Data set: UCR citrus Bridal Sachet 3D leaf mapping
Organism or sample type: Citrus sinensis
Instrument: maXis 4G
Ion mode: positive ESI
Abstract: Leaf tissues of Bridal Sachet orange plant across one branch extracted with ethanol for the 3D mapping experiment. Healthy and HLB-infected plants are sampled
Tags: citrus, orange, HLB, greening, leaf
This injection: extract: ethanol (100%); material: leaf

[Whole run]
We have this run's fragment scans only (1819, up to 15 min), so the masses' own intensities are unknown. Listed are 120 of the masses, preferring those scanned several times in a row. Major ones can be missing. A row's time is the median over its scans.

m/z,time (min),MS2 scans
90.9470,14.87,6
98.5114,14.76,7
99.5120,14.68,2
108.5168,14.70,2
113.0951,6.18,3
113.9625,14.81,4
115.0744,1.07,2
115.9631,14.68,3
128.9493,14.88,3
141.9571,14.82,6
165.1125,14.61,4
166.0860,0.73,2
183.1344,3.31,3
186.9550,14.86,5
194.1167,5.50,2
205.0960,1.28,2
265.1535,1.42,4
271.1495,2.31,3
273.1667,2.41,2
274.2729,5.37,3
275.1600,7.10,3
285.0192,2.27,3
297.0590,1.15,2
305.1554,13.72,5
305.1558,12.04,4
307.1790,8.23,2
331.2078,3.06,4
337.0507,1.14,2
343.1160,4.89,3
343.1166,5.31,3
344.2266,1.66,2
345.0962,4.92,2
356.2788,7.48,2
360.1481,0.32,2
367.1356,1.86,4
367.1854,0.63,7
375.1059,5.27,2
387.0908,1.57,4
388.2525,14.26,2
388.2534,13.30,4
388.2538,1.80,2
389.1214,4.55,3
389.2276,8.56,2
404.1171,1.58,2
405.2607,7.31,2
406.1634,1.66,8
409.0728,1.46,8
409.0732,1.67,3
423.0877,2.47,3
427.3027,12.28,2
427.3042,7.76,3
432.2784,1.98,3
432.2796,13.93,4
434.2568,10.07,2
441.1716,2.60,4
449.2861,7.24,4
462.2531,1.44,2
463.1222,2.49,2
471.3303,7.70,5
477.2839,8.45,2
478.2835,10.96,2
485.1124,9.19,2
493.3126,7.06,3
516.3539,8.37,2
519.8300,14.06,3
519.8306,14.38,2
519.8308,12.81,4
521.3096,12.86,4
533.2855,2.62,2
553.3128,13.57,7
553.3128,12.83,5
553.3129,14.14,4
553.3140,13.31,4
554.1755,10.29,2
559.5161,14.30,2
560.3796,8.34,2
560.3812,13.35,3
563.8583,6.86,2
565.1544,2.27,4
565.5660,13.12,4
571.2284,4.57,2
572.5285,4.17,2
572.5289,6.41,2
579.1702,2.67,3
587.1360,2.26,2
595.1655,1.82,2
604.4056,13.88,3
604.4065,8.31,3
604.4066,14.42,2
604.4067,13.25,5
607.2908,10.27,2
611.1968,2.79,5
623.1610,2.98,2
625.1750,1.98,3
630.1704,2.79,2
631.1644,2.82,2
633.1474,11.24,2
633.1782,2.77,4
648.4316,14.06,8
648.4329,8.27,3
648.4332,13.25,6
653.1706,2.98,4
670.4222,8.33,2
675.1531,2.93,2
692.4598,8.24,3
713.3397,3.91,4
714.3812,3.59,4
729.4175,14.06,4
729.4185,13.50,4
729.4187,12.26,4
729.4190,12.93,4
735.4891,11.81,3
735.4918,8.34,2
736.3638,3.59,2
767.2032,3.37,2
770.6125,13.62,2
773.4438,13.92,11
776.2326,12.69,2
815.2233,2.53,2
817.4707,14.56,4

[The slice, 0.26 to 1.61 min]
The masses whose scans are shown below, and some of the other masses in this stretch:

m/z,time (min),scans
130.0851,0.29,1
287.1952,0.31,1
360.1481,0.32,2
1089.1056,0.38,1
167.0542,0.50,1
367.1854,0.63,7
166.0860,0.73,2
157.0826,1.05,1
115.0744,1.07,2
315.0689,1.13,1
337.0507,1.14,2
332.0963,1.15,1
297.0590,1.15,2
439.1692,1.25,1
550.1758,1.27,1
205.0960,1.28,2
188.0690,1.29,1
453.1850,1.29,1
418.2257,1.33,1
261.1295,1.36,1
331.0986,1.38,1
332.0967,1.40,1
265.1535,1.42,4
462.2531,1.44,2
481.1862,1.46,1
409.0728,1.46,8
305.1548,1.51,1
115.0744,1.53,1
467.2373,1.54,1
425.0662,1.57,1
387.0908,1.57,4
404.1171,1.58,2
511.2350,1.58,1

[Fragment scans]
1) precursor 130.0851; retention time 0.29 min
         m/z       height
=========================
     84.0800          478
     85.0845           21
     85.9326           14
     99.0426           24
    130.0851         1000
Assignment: Ion C6H12NO2+, likely [M+H]+ of C6H11NO2; structure open. Estimated probability 0.91. Class: Carboxylic acids and derivatives.
Ranked candidates for C6H11NO2 [M+H]+:
  Pipecolic acid, O=C(O)C1CCCCN1: 0.11
  something else: 0.89
Peak formulas, by exact mass:
  84.0800: C5H10N+ loss of CH2O2
  99.0426: C5H7O2+ loss of CH5N
  130.0851: precursor

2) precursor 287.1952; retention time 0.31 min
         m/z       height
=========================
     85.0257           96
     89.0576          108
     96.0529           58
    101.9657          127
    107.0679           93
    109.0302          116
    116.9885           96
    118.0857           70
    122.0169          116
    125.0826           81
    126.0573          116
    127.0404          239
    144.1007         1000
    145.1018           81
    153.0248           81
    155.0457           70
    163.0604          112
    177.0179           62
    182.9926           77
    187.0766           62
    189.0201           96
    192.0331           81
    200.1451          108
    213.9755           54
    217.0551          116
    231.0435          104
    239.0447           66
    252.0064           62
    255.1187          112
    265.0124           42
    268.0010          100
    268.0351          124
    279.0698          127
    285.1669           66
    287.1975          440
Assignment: Tentative composition C14H27N2O4+. A better scan would help confirm this.

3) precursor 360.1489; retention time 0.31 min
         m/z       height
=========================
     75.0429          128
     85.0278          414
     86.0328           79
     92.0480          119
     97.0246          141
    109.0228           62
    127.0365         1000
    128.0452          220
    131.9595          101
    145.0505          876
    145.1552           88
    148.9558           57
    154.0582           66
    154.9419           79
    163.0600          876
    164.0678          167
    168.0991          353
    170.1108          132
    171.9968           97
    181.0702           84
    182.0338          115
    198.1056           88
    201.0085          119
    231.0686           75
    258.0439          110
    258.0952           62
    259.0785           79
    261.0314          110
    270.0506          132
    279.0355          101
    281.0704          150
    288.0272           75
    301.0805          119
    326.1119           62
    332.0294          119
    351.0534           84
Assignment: Composition C12H26NO11+; not identified further. Estimated probability 0.99. Class: Organooxygen compounds.
Peak formulas, by exact mass:
  75.0429: C3H7O2+
  85.0278: C4H5O2+
  145.0505: C6H9O4+
  163.0600: C6H11O5+
  181.0702: C6H13O6+
  231.0686: C6H15O9+
  258.0439: C6H12NO10+
  258.0952: C11H16NO6+
  259.0785: C11H15O7+

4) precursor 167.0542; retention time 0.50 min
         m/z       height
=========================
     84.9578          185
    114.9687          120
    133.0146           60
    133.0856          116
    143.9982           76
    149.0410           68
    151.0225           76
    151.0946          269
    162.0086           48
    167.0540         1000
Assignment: Tentative composition C5H11O6+. A better scan would help confirm this.

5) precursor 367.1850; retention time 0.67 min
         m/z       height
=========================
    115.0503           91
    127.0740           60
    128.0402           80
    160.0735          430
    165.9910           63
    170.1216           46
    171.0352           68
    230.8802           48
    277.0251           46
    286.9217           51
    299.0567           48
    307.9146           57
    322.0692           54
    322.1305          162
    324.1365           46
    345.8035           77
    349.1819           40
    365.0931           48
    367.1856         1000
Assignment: Composition C18H27N2O6+; not identified further. A better scan would help confirm this.

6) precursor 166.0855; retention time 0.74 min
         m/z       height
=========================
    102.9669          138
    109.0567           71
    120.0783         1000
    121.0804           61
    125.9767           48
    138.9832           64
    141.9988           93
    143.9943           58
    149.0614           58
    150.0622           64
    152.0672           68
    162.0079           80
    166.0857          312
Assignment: Composition C9H12NO2+; not identified further. A better scan would help confirm this.

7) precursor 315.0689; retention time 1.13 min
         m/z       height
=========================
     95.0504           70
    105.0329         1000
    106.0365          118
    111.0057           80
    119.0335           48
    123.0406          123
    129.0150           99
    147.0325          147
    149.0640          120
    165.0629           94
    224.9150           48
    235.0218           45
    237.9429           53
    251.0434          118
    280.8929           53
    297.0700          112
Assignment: Tentative composition C13H15O9+. Another ion of the same compound would help confirm this. Estimated probability 0.81.
Peak formulas, by exact mass:
  105.0329: C7H5O+
  119.0335: C4H7O4+
  235.0218: C11H7O6+

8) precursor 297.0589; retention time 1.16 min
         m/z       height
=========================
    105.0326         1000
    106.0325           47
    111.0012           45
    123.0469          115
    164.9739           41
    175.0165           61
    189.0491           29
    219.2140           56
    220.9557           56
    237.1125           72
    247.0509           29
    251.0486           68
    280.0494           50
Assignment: Ion C13H13O8+, likely [M+H]+ of C13H12O8; structure open. A better scan would help confirm this. Estimated probability 0.72.
Ranked candidates for C13H12O8 [M+H]+:
  2-(2-benzoyloxy-2-oxoethyl)-2-hydroxybutanedioic acid, O=C(O)CC(O)(CC(=O)OC(=O)c1ccccc1)C(=O)O: 0.08
  2-benzoyloxypropane-1,2,3-tricarboxylic acid, O=C(O)CC(CC(=O)O)(OC(=O)c1ccccc1)C(=O)O: 0.05
  something else: 0.87
Peak formulas, by exact mass:
  105.0326: C7H5O+

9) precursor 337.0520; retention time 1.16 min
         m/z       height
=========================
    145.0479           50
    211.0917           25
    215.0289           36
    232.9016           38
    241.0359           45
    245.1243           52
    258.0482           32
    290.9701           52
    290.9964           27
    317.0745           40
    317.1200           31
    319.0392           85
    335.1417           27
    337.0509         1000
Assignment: Composition C13H14NaO9+; not identified further. Another ion of the same compound would help confirm this.

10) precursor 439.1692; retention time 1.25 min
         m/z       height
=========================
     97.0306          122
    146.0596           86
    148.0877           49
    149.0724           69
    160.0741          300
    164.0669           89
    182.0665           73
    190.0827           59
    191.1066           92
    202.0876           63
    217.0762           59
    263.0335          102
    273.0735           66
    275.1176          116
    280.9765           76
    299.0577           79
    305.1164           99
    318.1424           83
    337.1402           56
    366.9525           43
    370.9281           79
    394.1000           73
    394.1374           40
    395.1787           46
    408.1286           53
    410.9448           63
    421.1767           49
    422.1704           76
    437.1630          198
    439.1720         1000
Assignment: Ion C20H27N2O9+, likely [M+H]+ of C20H26N2O9; structure open. A better scan would help confirm this. Estimated probability 0.93.
Ranked candidates for C20H26N2O9 [M+H]+:
  CNCCc1c[nH]c2ccc(OC3OC(COC(=O)CC(=O)O)C(O)C(O)C3O)cc12 (in silico): 0.16
  something else: 0.84
Peak formulas, by exact mass:
  146.0596: C9H8NO+
  160.0741: C10H10NO+
  182.0665: C5H12NO6+
  191.1066: C12H15O2+
  217.0762: C15H9N2+
  273.0735: C15H13O5+
  275.1176: C18H15N2O+
  337.1402: C16H21N2O6+
  395.1787: C19H27N2O7+ loss of CO2
  408.1286: C19H22NO9+ loss of CH5N
  439.1720: precursor

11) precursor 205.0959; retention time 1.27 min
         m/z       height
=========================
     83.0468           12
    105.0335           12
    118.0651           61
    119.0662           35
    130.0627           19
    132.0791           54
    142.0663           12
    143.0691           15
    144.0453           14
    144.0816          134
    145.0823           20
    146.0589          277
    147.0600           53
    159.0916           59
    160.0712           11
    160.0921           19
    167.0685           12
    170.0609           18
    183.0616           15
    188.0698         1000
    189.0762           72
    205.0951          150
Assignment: [M+H]+ of Tryptophan (C11H12N2O2); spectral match. NC(Cc1c[nH]c2ccccc12)C(=O)O Alternative with the same formula: O=C(O)CNCc1c[nH]c2ccccc12.
Peak formulas, by exact mass:
  118.0651: C8H8N+ loss of C3H5NO2
  132.0791: C9H10N+ loss of C2H3NO2
  144.0816: C10H10N+ loss of CH3NO2
  146.0589: C9H8NO+ loss of C2H5NO
  159.0916: C10H11N2+ loss of CH2O2
  170.0609: C11H8NO+ loss of H2O + NH3
  188.0698: C11H10NO2+ loss of NH3
  205.0951: precursor

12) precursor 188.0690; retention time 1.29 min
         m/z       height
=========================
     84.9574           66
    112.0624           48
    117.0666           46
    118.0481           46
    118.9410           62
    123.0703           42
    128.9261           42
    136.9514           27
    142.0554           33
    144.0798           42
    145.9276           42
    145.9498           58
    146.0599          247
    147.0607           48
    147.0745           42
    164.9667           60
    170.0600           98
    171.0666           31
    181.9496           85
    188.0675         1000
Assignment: Elutes with scan 11, and the two masses fit one molecule, C11H12N2O2, as [M+H]+ there and [M+H-NH3]+ here. Going by this scan only: Precursor loses CO2 to 144.0798. No formula scored well. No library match.

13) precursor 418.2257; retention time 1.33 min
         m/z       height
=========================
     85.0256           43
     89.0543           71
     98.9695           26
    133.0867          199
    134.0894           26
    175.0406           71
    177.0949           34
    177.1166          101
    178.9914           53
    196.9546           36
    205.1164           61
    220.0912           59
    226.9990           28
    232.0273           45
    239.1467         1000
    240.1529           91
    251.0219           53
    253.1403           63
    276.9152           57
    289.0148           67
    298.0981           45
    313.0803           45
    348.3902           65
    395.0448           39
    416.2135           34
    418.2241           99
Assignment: Ion C16H36NO11+, likely [M+NH4]+ of C16H32O11; structure open. Estimated probability 0.93. Class: Organooxygen compounds. A better scan would help confirm this.
Ranked candidates for C16H32O11 [M+NH4]+:
  OCCOCCOCCOCCOCCOC1OC(CO)C(O)C(O)C1O (in silico): 0.18
  something else: 0.82
Peak formulas, by exact mass:
  133.0867: C6H13O3+
  232.0273: C4H10NO10+
  239.1467: C10H23O6+
  253.1403: C14H21O4+
  418.2241: precursor

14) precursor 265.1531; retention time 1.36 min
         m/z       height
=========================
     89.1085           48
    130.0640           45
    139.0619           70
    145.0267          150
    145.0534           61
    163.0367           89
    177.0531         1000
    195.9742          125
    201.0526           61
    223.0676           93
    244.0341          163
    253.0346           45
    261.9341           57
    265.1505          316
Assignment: Tentatively Feruloylputrescine, COc1cc(C=CC(=O)NCCCCN)ccc1O or a related isomer (C14H20N2O3, [M+H]+). A better scan would help confirm this. Estimated probability 0.54.
Ranked candidates for C14H20N2O3 [M+H]+:
  Feruloylputrescine, COc1cc(C=CC(=O)NCCCCN)ccc1O: 0.34
  COc1ccc(C=CC(=O)NCCCCN)cc1O: 0.05
  something else: 0.61
Peak formulas, by exact mass:
  89.1085: C4H13N2+
  130.0640: C9H8N+
  145.0267: C9H5O2+
  177.0531: C10H9O3+ loss of C4H12N2
  265.1505: precursor

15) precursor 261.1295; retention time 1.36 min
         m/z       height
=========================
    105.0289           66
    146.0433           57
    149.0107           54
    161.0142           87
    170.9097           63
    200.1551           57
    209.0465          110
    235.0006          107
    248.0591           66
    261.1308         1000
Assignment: Tentative composition C10H22NaO6+. Another ion of the same compound would help confirm this.

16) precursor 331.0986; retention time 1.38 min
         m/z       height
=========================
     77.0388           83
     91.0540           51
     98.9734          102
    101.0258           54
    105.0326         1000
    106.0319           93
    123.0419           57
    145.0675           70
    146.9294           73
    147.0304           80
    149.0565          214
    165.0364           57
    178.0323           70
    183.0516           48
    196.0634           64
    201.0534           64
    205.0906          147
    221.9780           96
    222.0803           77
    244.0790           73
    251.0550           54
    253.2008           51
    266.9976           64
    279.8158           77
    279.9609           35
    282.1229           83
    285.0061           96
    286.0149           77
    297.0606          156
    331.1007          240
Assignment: Tentative composition C18H19O4S+. Estimated probability 0.59.
Ranked candidates for C18H18O4S [M+H]+:
  2-(2-benzoyloxyethylsulfanyl)ethyl benzoate, O=C(OCCSCCOC(=O)c1ccccc1)c1ccccc1: 0.31
  something else: 0.69
Peak formulas, by exact mass:
  77.0388: C6H5+
  91.0540: C7H7+
  98.9734: H3O4S+
  105.0326: C7H5O+
  145.0675: C7H13OS+
  165.0364: C9H9OS+
  201.0534: C12H9O3+
  331.1007: precursor

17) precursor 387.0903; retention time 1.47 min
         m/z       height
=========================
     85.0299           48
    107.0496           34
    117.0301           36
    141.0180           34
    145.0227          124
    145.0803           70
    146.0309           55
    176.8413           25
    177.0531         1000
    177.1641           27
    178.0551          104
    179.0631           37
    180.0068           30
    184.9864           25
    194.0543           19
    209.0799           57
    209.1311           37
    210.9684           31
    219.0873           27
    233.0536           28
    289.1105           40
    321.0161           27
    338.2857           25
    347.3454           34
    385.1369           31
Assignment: Ion C16H19O11+, likely [M+H]+ of C16H18O11; structure open. A better scan would help confirm this. Estimated probability 0.92.
Ranked candidates for C16H18O11 [M+H]+:
  O-Feruloylgalactaric acid, COc1cc(C=CC(=O)OC(C(=O)O)C(O)C(O)C(O)C(=O)O)ccc1O: 0.26
  something else: 0.74
Peak formulas, by exact mass:
  177.0531: C10H9O3+
  209.0799: C11H13O4+

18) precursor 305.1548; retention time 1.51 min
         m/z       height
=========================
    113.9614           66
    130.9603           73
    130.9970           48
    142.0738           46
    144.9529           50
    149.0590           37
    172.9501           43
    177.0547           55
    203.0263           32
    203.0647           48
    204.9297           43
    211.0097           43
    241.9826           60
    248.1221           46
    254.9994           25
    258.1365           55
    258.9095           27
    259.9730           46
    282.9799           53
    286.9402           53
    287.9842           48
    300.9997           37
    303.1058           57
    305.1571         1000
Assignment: Composition C12H26NaO7+; not identified further. Another ion of the same compound would help confirm this.

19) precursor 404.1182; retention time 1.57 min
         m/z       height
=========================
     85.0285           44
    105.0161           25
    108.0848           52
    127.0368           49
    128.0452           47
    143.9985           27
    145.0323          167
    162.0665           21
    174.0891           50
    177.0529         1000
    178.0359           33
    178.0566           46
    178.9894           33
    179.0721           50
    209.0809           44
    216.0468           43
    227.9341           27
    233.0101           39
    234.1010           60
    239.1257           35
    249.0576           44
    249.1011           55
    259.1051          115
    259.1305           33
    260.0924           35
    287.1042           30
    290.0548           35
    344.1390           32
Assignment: Appears at about the same time as scan 17, and the two masses fit one molecule, C16H18O11, as [M+H]+ there and [M+NH4]+ here. [M+NH4]+ of C16H18O11, probably O-Feruloylgalactaric acid, COc1cc(C=CC(=O)OC(C(=O)O)C(O)C(O)C(O)C(=O)O)ccc1O. Estimated probability 0.76.
Ranked candidates for C16H18O11 [M+NH4]+:
  O-Feruloylgalactaric acid, COc1cc(C=CC(=O)OC(C(=O)O)C(O)C(O)C(O)C(=O)O)ccc1O: 0.76
  something else: 0.24
Peak formulas, by exact mass:
  85.0285: C4H5O2+
  174.0891: C11H12NO+
  177.0529: C10H9O3+ feruloyl acylium
  209.0809: C11H13O4+
  249.0576: C9H13O8+

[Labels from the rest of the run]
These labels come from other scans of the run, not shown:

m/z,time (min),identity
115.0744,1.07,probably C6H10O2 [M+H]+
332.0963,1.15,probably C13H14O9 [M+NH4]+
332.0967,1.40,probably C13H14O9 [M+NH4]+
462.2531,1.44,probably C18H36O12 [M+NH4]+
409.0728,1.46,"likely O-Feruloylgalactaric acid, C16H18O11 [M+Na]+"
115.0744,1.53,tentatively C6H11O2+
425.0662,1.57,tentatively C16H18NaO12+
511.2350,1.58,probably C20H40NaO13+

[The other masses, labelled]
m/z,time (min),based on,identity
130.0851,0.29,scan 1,probably C6H11NO2 [M+H]+
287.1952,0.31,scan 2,tentatively C14H27N2O4+
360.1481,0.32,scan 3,C12H26NO11+
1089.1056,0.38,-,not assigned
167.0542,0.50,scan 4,tentatively C5H11O6+
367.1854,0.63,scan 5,probably C18H27N2O6+
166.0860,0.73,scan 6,probably C9H12NO2+
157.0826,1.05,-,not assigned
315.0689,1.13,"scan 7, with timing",probably [M+H]+ of the molecule that gives 332.0963 (C13H14O9)
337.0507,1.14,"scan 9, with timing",probably [M+Na]+ of the molecule that gives 332.0963 (C13H14O9)
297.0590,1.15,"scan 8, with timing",probably [M+H-H2O]+ of the molecule that gives 332.0963 (C13H14O9)
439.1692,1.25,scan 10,probably C20H26N2O9 [M+H]+
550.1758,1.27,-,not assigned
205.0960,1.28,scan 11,"putatively Tryptophan or an isomer, C11H12N2O2 [M+H]+"
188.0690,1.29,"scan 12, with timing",probably [M+H-NH3]+ of the molecule that gives 205.0960 (putatively Tryptophan or an isomer)
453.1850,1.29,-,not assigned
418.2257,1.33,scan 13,probably C16H32O11 [M+NH4]+
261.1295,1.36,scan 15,tentatively C10H22NaO6+
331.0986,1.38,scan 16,tentatively C18H19O4S+
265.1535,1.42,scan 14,"tentatively Feruloylputrescine or an isomer, C14H20N2O3 [M+H]+"
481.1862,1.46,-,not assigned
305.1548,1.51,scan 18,probably C12H26NaO7+
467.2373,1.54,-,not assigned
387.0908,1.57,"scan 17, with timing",probably [M+H]+ of the molecule that gives 404.1171 (likely O-Feruloylgalactaric acid)
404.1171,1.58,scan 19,"likely O-Feruloylgalactaric acid, C16H18O11 [M+NH4]+"

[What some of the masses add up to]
- At 1.15 min, 4 masses probably come from one molecule, C13H14O9: 332.0963 [M+NH4]+, 315.0689 [M+H]+, 337.0507 [M+Na]+ and 297.0590 [M+H-H2O]+.
- At 1.28 min, 2 masses probably come from one molecule, putatively Tryptophan or an isomer (C11H12N2O2): 205.0960 [M+H]+ and 188.0690 [M+H-NH3]+.
- At 1.58 min, 2 masses probably come from one molecule, likely O-Feruloylgalactaric acid (C16H18O11): 404.1171 [M+NH4]+ and 387.0908 [M+H]+.